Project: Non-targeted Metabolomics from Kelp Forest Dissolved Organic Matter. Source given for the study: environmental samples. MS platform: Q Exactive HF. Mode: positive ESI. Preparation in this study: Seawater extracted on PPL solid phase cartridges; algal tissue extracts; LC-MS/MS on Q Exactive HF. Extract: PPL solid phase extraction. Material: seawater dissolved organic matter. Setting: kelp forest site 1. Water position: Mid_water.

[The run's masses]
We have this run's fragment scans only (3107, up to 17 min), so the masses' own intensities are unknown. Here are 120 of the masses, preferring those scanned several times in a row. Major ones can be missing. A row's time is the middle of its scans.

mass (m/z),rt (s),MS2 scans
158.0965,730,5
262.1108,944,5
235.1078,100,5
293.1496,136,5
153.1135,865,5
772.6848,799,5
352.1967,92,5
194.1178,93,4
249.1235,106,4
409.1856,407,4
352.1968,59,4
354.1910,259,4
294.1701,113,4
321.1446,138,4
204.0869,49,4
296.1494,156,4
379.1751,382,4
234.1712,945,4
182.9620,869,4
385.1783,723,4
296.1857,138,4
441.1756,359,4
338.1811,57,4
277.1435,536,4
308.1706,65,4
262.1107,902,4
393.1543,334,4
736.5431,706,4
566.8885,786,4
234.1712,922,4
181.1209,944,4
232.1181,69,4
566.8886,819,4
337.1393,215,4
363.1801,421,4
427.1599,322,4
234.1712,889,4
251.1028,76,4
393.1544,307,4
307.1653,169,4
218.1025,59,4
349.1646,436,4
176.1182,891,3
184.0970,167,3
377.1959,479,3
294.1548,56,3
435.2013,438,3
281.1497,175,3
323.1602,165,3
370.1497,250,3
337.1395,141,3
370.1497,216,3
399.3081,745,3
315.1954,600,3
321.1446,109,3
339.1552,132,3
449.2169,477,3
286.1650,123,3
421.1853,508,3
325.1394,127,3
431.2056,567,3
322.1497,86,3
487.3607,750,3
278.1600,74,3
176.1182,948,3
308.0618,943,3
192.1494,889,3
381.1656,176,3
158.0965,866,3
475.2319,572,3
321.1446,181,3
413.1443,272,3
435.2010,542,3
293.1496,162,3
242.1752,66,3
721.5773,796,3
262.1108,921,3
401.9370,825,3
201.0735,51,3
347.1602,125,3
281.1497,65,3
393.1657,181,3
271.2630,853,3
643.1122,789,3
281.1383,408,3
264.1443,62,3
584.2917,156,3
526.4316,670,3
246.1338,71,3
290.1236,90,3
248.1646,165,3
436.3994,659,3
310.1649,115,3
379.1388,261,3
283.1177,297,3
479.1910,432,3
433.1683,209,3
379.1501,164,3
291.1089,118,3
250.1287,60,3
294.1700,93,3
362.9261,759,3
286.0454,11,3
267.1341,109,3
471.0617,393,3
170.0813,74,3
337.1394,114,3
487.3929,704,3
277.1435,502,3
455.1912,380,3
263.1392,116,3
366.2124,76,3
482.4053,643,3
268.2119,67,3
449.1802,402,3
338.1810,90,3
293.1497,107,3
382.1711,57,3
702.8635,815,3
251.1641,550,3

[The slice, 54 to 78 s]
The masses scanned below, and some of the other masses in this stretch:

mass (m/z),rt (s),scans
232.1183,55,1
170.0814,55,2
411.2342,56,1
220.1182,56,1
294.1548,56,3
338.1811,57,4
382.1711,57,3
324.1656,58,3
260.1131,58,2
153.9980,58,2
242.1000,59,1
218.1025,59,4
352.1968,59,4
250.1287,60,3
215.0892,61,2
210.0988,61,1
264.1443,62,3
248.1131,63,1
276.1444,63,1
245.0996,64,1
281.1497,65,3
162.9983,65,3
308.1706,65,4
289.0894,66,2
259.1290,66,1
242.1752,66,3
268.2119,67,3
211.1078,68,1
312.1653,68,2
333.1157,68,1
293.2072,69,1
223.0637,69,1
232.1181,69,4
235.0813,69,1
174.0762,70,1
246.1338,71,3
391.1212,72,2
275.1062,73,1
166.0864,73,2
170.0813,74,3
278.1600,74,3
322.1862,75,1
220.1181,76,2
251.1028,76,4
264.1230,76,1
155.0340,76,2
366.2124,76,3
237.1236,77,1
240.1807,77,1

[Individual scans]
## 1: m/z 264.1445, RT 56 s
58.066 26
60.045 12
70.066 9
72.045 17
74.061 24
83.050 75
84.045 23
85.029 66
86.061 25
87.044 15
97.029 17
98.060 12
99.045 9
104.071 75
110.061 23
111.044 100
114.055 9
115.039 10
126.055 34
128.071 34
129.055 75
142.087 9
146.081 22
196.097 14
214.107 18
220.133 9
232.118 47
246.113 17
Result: The ion is C11H22NO6+. Confidence 0.97.
Assigned peaks:
- 232.118: C10H18NO5+ (CH4O lost)
- 214.107: C10H16NO4+
- 196.097: C10H14NO3+
- 146.081: C6H12NO3+
- 142.087: C7H12NO2+
- 129.055: C6H9O3+
- 128.071: C6H10NO2+
- 126.055: C6H8NO2+
- 115.039: C5H7O3+
- 114.055: C5H8NO2+
- 111.044: C6H7O2+
- 110.061: C6H8NO+
- 104.071: C4H10NO2+
- 99.045: C5H7O2+
- 98.060: C5H8NO+
- 97.029: C5H5O2+
- 87.044: C4H7O2+
- 86.061: C4H8NO+
- 85.029: C4H5O2+
- 84.045: C4H6NO+
- 83.050: C5H7O+
- 74.061: C3H8NO+
- 72.045: C3H6NO+
- 70.066: C4H8N+
- 60.045: C2H6NO+
- 58.066: C3H8N+

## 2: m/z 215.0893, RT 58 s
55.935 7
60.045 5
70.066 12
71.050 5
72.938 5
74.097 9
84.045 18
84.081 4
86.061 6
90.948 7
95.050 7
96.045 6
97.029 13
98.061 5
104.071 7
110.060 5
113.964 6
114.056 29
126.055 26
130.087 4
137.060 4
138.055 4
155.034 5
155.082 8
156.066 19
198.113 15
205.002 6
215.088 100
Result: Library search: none. Formula: undetermined. Small ions: 156.066 C7H10NO3+, 155.082 C7H11N2O2+, 155.034 C7H7O4+, 110.060 C6H8NO+, 104.071 C4H10NO2+, 98.061 C5H8NO+, 96.045 C5H6NO+, 84.081 C5H10N+, 84.045 C4H6NO+. Possible markers: 84.081 (lysine or pipecolate immonium), 84.045 (glutamate or glutamine fragment).

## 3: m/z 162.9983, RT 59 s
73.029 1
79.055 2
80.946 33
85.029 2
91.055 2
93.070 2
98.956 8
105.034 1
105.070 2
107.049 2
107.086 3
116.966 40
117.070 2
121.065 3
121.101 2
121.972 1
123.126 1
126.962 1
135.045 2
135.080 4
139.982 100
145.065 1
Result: Reads as inorganic or metal-containing ion. Confidence 0.80.

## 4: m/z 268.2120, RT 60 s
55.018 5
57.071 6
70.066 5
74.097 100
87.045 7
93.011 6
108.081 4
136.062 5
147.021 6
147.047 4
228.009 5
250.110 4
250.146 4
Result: Best ion formula, uncertain: C12H30NO5+. Confidence 0.58.
Assigned peaks:
- 87.045: C4H7O2+
- 57.071: C4H9+
- 55.018: C3H3O+

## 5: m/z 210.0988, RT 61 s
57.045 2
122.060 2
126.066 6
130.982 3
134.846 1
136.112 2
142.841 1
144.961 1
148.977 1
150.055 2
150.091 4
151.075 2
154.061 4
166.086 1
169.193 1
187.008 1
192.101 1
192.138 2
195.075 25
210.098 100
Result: C8H12N5O2+; most likely C8H11N5O2 as [M+H]+. No structure assigned. This scan alone may not settle the call. Confidence 0.81.
Assigned peaks:
- 210.098: precursor
- 195.075: C7H9N5O2+•
- 154.061: C6H8N3O2+ (C2H4N2 lost)
- 126.066: C5H8N3O+ (C3H4N2O lost)
- 57.045: C2H5N2+
Structure candidates for C8H11N5O2 [M+H]+, most likely first:
- 0.06 8-Aminocaffeine, Cn1c(=O)c2c(nc(N)n2C)n(C)c1=O
- 0.04 8-hydroxy-6-imino-1,3,9-trimethylpurin-2-one, Cn1c(=N)c2nc(O)n(C)c2n(C)c1=O
- 0.03 2-amino-6-methoxy-7,9-dimethylpurin-8-one, COc1nc(N)nc2c1n(C)c(=O)n2C
- 0.87 other

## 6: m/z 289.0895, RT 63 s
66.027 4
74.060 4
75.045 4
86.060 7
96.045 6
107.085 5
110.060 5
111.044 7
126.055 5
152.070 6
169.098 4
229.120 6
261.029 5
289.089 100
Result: The ion is C10H18NaO8+. This ion alone may not settle the call.

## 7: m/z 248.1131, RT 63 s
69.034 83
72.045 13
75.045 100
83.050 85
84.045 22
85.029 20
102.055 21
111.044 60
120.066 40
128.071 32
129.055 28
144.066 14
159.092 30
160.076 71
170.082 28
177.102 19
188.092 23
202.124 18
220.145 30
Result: Best ion formula, uncertain: C10H18NO6+. The call may need more than this one scan. Confidence 0.64.
Assigned peaks:
- 188.092: C8H14NO4+ (C2H4O2 lost)
- 170.082: C8H12NO3+ (C2H6O3 lost)
- 129.055: C6H9O3+
- 111.044: C6H7O2+
- 85.029: C4H5O2+
- 83.050: C5H7O+
- 75.045: C3H7O2+
- 69.034: C4H5O+

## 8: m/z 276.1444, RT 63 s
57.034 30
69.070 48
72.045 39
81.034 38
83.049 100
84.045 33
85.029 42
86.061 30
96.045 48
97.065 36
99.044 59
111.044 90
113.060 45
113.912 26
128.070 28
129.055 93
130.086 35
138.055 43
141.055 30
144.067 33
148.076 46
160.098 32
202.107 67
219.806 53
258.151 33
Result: Best ion formula, uncertain: C12H22NO6+. This scan alone may not settle the call. Confidence 0.70.
Assigned peaks:
- 160.098: C7H14NO3+
- 148.076: C9H10NO+
- 141.055: C7H9O3+
- 138.055: C7H8NO2+
- 130.086: C6H12NO2+
- 129.055: C6H9O3+
- 128.070: C6H10NO2+
- 113.060: C6H9O2+
- 111.044: C6H7O2+
- 99.044: C5H7O2+
- 97.065: C6H9O+
- 96.045: C5H6NO+
- 86.061: C4H8NO+
- 85.029: C4H5O2+
- 84.045: C4H6NO+
- 83.049: C5H7O+
- 81.034: C5H5O+
- 72.045: C3H6NO+
- 69.070: C5H9+
- 57.034: C3H5O+
Structure candidates for C12H21NO6 [M+H]+, most likely first:
- 0.24 CC(=O)NC1C(OC2CCC2)OC(CO)C(O)C1O
- 0.08 C=CCOC1C(O)C(CO)OC(OC)C1NC(C)=O
- 0.68 other

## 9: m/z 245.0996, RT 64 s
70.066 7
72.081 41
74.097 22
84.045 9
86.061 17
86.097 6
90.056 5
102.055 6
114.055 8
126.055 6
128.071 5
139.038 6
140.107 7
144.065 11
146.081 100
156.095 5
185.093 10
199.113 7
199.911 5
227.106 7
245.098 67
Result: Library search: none. Formula: undetermined. Small ions: 140.107 C8H14NO+, 126.055 C6H8NO2+, 114.055 C5H8NO2+, 102.055 C4H8NO2+, 86.061 C4H8NO+, 84.045 C4H6NO+, 74.097 C4H12N+, 72.081 C4H10N+, 70.066 C4H8N+.

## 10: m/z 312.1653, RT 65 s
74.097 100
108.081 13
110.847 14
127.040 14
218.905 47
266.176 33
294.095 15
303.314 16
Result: Best ion formula, uncertain: C12H26NO8+. This ion alone may not settle the call. Confidence 0.81.
Assigned peaks:
- 127.040: C6H7O3+
- 108.081: C7H10N+
- 74.097: C4H12N+

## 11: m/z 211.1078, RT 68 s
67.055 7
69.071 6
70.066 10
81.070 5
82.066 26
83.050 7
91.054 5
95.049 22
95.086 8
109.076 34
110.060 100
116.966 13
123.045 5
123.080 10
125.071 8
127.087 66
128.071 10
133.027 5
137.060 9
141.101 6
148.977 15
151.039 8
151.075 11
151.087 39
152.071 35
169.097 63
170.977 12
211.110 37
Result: The ion is C10H15N2O3+. Confidence 0.99.
Assigned peaks:
- 211.110: precursor
- 169.097: C8H13N2O2+ (C2H2O lost)
- 152.071: C8H10NO2+ (C2H5NO lost)
- 151.087: C8H11N2O+ (C2H4O2 lost)
- 151.075: C9H11O2+ (CH4N2O lost)
- 151.039: C8H7O3+ (C2H8N2 lost)
- 137.060: C8H9O2+ (C2H6N2O lost)
- 128.071: C6H10NO2+ (C4H5NO lost)
- 127.087: C6H11N2O+ (C4H4O2 lost)
- 125.071: C6H9N2O+ (C4H6O2 lost)
- 123.080: C8H11O+ (C2H4N2O2 lost)
- 123.045: C7H7O2+ (C3H8N2O lost)
- 110.060: C6H8NO+
- 109.076: C6H9N2+
- 95.086: C7H11+
- 95.049: C6H7O+
- 91.054: C7H7+
- 83.050: C5H7O+
- 82.066: C5H8N+
- 81.070: C6H9+
- 70.066: C4H8N+
- 69.071: C5H9+
- 67.055: C5H7+

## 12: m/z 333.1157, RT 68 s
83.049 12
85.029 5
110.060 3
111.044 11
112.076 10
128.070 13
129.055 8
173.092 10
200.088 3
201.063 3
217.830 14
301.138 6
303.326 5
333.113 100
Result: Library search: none. Formula: undetermined. Small ions: 129.055 C6H9O3+, 112.076 C6H10NO+, 110.060 C6H8NO+, 85.029 C4H5O2+, 83.049 C5H7O+.

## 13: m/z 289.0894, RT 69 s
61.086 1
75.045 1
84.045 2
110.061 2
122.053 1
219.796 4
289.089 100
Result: The ion is C10H18NaO8+. This ion alone may not settle the call.

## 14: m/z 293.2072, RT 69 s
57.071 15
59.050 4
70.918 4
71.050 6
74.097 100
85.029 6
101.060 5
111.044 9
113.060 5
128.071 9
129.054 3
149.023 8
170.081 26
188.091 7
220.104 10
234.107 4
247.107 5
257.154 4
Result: Best ion formula, uncertain: C13H29N2O5+. This ion alone may not settle the call. Confidence 0.83.
Assigned peaks:
- 128.071: C6H10NO2+
- 113.060: C6H9O2+
- 111.044: C6H7O2+
- 101.060: C5H9O2+
- 85.029: C4H5O2+
- 74.097: C4H12N+
- 71.050: C4H7O+
- 59.050: C3H7O+
- 57.071: C4H9+

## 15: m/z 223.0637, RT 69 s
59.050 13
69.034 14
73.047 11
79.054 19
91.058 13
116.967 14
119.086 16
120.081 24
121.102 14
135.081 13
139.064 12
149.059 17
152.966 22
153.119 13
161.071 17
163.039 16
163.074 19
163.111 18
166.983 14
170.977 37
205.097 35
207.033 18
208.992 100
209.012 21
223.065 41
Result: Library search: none. Formula: undetermined. Small ions: 135.081 C9H11O+, 120.081 C8H10N+, 119.086 C9H11+, 79.054 C6H7+, 69.034 C4H5O+. Possible markers: 120.081 (phenylalanine immonium).

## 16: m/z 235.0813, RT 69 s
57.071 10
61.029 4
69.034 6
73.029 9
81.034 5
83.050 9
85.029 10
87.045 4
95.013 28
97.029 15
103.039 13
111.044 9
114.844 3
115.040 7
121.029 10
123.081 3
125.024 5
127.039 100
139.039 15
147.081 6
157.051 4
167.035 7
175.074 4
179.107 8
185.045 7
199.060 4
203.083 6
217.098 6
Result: The ion is C9H15O7+. Confidence 0.91.
Assigned peaks:
- 199.060: C9H11O5+ (2 H2O lost)
- 185.045: C8H9O5+
- 167.035: C8H7O4+
- 139.039: C7H7O3+
- 127.039: C6H7O3+
- 125.024: C6H5O3+
- 121.029: C7H5O2+
- 115.040: C5H7O3+
- 111.044: C6H7O2+
- 103.039: C4H7O3+
- 97.029: C5H5O2+
- 95.013: C5H3O2+
- 87.045: C4H7O2+
- 85.029: C4H5O2+
- 83.050: C5H7O+
- 81.034: C5H5O+
- 73.029: C3H5O2+
- 69.034: C4H5O+
- 57.071: C4H9+

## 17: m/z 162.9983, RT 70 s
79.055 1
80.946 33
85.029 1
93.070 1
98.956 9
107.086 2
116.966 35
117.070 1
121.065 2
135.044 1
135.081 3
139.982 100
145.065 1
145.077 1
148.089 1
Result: Reads as inorganic or metal-containing ion. Confidence 0.80.

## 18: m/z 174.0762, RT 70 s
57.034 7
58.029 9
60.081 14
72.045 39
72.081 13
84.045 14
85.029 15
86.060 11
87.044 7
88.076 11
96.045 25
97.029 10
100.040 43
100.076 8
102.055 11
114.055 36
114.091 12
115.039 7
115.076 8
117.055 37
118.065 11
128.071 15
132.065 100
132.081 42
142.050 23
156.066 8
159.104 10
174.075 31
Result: The ion is C7H12NO4+. Confidence 1.00.
Assigned peaks:
- 174.075: precursor
- 156.066: C7H10NO3+ (H2O lost)
- 142.050: C6H8NO3+ (CH4O lost)
- 132.065: C5H10NO3+ (C2H2O lost)
- 128.071: C6H10NO2+ (CH2O2 lost)
- 117.055: C5H9O3+ (C2H3NO lost)
- 115.076: C6H11O2+ (CHNO2 lost)
- 115.039: C5H7O3+ (C2H5NO lost)
- 114.055: C5H8NO2+ (C2H4O2 lost)
- 102.055: C4H8NO2+ (C3H4O2 lost)
- 100.076: C5H10NO+ (C2H2O3 lost)
- 100.040: C4H6NO2+ (C3H6O2 lost)
- 97.029: C5H5O2+ (C2H7NO2 lost)
- 96.045: C5H6NO+ (C2H6O3 lost)
- 88.076: C4H10NO+ (C3H2O3 lost)
- 87.044: C4H7O2+ (C3H5NO2 lost)
- 86.060: C4H8NO+ (C3H4O3 lost)
- 85.029: C4H5O2+ (C3H7NO2 lost)
- 84.045: C4H6NO+ (C3H6O3 lost)
- 72.081: C4H10N+
- 72.045: C3H6NO+
- 60.081: C3H10N+
- 58.029: C2H4NO+
- 57.034: C3H5O+

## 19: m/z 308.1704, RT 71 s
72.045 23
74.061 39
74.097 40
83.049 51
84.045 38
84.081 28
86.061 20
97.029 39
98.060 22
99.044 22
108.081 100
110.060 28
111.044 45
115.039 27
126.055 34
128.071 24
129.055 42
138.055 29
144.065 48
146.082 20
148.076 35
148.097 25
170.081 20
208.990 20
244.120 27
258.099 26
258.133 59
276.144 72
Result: Best ion formula, uncertain: C13H26NO7+. Confidence 0.81.
Assigned peaks:
- 276.144: C12H22NO6+ (CH4O lost)
- 148.097: C6H14NO3+
- 148.076: C9H10NO+
- 146.082: C6H12NO3+
- 144.065: C6H10NO3+
- 138.055: C7H8NO2+
- 129.055: C6H9O3+
- 128.071: C6H10NO2+
- 126.055: C6H8NO2+
- 115.039: C5H7O3+
- 111.044: C6H7O2+
- 110.060: C6H8NO+
- 108.081: C7H10N+
- 99.044: C5H7O2+
- 98.060: C5H8NO+
- 97.029: C5H5O2+
- 86.061: C4H8NO+
- 84.081: C5H10N+
- 84.045: C4H6NO+
- 83.049: C5H7O+
- 74.097: C4H12N+
- 74.061: C3H8NO+
- 72.045: C3H6NO+
Structure candidates for C13H25NO7 [M+H]+, most likely first:
- 0.09 CCCOCCOC1OC(CO)C(O)C(O)C1NC(C)=O
- 0.06 COCCCCOC1OC(CO)C(O)C(O)C1NC(C)=O
- 0.06 CCC(C)(OC)OC1OC(CO)C(O)C(O)C1NC(C)=O
- 0.79 other

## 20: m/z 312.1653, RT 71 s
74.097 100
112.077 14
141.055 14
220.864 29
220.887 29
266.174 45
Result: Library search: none. Formula: undetermined. Small ions: 74.097 C4H12N+.

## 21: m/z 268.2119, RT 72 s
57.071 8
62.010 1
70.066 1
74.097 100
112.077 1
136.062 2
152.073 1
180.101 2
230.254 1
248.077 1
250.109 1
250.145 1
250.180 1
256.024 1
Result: Best ion formula, uncertain: C12H30NO5+. Confidence 0.58.
Assigned peaks:
- 57.071: C4H9+

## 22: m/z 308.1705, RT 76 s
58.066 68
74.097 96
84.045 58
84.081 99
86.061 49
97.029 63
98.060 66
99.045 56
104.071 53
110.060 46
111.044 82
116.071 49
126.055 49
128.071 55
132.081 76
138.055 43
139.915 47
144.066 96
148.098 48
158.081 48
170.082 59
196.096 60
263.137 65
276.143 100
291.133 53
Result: Best ion formula, uncertain: C13H26NO7+. Confidence 0.62.
Assigned peaks:
- 196.096: C10H14NO3+
- 158.081: C7H12NO3+
- 144.066: C6H10NO3+
- 138.055: C7H8NO2+
- 132.081: C9H10N+
- 128.071: C6H10NO2+
- 126.055: C6H8NO2+
- 116.071: C5H10NO2+
- 111.044: C6H7O2+
- 110.060: C6H8NO+
- 104.071: C4H10NO2+
- 99.045: C5H7O2+
- 98.060: C5H8NO+
- 97.029: C5H5O2+
- 86.061: C4H8NO+
- 84.081: C5H10N+
- 84.045: C4H6NO+
- 74.097: C4H12N+
- 58.066: C3H8N+
Structure candidates for C13H25NO7 [M+H]+, most likely first:
- 0.10 CCCOCCOC1OC(CO)C(O)C(O)C1NC(C)=O
- 0.07 CC(=O)NC1C(OC(C)(C)CCO)OC(CO)C(O)C1O
- 0.05 CC(=O)NC1C(OC(C)C(C)CO)OC(CO)C(O)C1O
- 0.05 COCCCCOC1OC(CO)C(O)C(O)C1NC(C)=O
- 0.05 CCC(C)(OC)OC1OC(CO)C(O)C(O)C1NC(C)=O
- 0.68 other

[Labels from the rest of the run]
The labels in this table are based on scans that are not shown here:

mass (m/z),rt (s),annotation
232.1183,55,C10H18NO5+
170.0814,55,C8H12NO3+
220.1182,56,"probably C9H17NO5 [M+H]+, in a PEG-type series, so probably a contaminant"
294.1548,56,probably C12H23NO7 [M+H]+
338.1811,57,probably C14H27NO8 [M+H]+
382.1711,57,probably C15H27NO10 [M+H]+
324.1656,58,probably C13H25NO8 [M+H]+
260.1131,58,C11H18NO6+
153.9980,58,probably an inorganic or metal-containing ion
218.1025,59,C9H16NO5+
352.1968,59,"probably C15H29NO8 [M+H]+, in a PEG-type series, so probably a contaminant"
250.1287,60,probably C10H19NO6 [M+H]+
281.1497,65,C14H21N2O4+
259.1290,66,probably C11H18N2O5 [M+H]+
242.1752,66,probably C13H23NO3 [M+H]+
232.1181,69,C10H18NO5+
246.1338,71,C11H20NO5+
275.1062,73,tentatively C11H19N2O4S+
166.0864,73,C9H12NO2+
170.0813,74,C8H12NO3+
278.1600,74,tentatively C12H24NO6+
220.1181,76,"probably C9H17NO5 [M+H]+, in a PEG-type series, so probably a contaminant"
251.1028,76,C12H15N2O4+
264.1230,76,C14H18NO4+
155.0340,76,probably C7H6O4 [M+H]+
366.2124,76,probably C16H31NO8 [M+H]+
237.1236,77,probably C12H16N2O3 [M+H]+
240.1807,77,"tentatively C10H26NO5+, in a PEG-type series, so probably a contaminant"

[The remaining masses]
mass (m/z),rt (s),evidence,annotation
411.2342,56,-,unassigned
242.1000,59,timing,"probably [M+Na]+ of the molecule that gives 220.1182 (C9H17NO5), in a PEG-type series, so probably a contaminant"
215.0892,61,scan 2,unassigned
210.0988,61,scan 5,probably C8H11N5O2 [M+H]+
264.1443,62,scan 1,"C11H22NO6+, in a PEG-type series, so probably a contaminant"
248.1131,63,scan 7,tentatively C10H18NO6+
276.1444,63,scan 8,tentatively C12H22NO6+
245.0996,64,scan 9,unassigned
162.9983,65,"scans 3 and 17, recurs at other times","probably an inorganic or metal-containing ion (perhaps background, or a peak's tail)"
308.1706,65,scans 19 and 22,"tentatively C13H26NO7+, in a PEG-type series, so probably a contaminant"
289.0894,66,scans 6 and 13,probably C10H18NaO8+
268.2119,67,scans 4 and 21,tentatively C12H30NO5+
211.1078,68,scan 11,C10H15N2O3+
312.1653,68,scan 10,tentatively C12H26NO8+
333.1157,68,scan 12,unassigned
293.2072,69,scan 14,tentatively C13H29N2O5+
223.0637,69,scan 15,unassigned
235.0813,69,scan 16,C9H15O7+
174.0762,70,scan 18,C7H12NO4+
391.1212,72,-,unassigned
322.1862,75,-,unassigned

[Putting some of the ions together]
- At 56 s, 2 masses probably come from one molecule, C9H17NO5, in a PEG-type series, so probably a contaminant: 220.1182 [M+H]+ and 242.1000 [M+Na]+.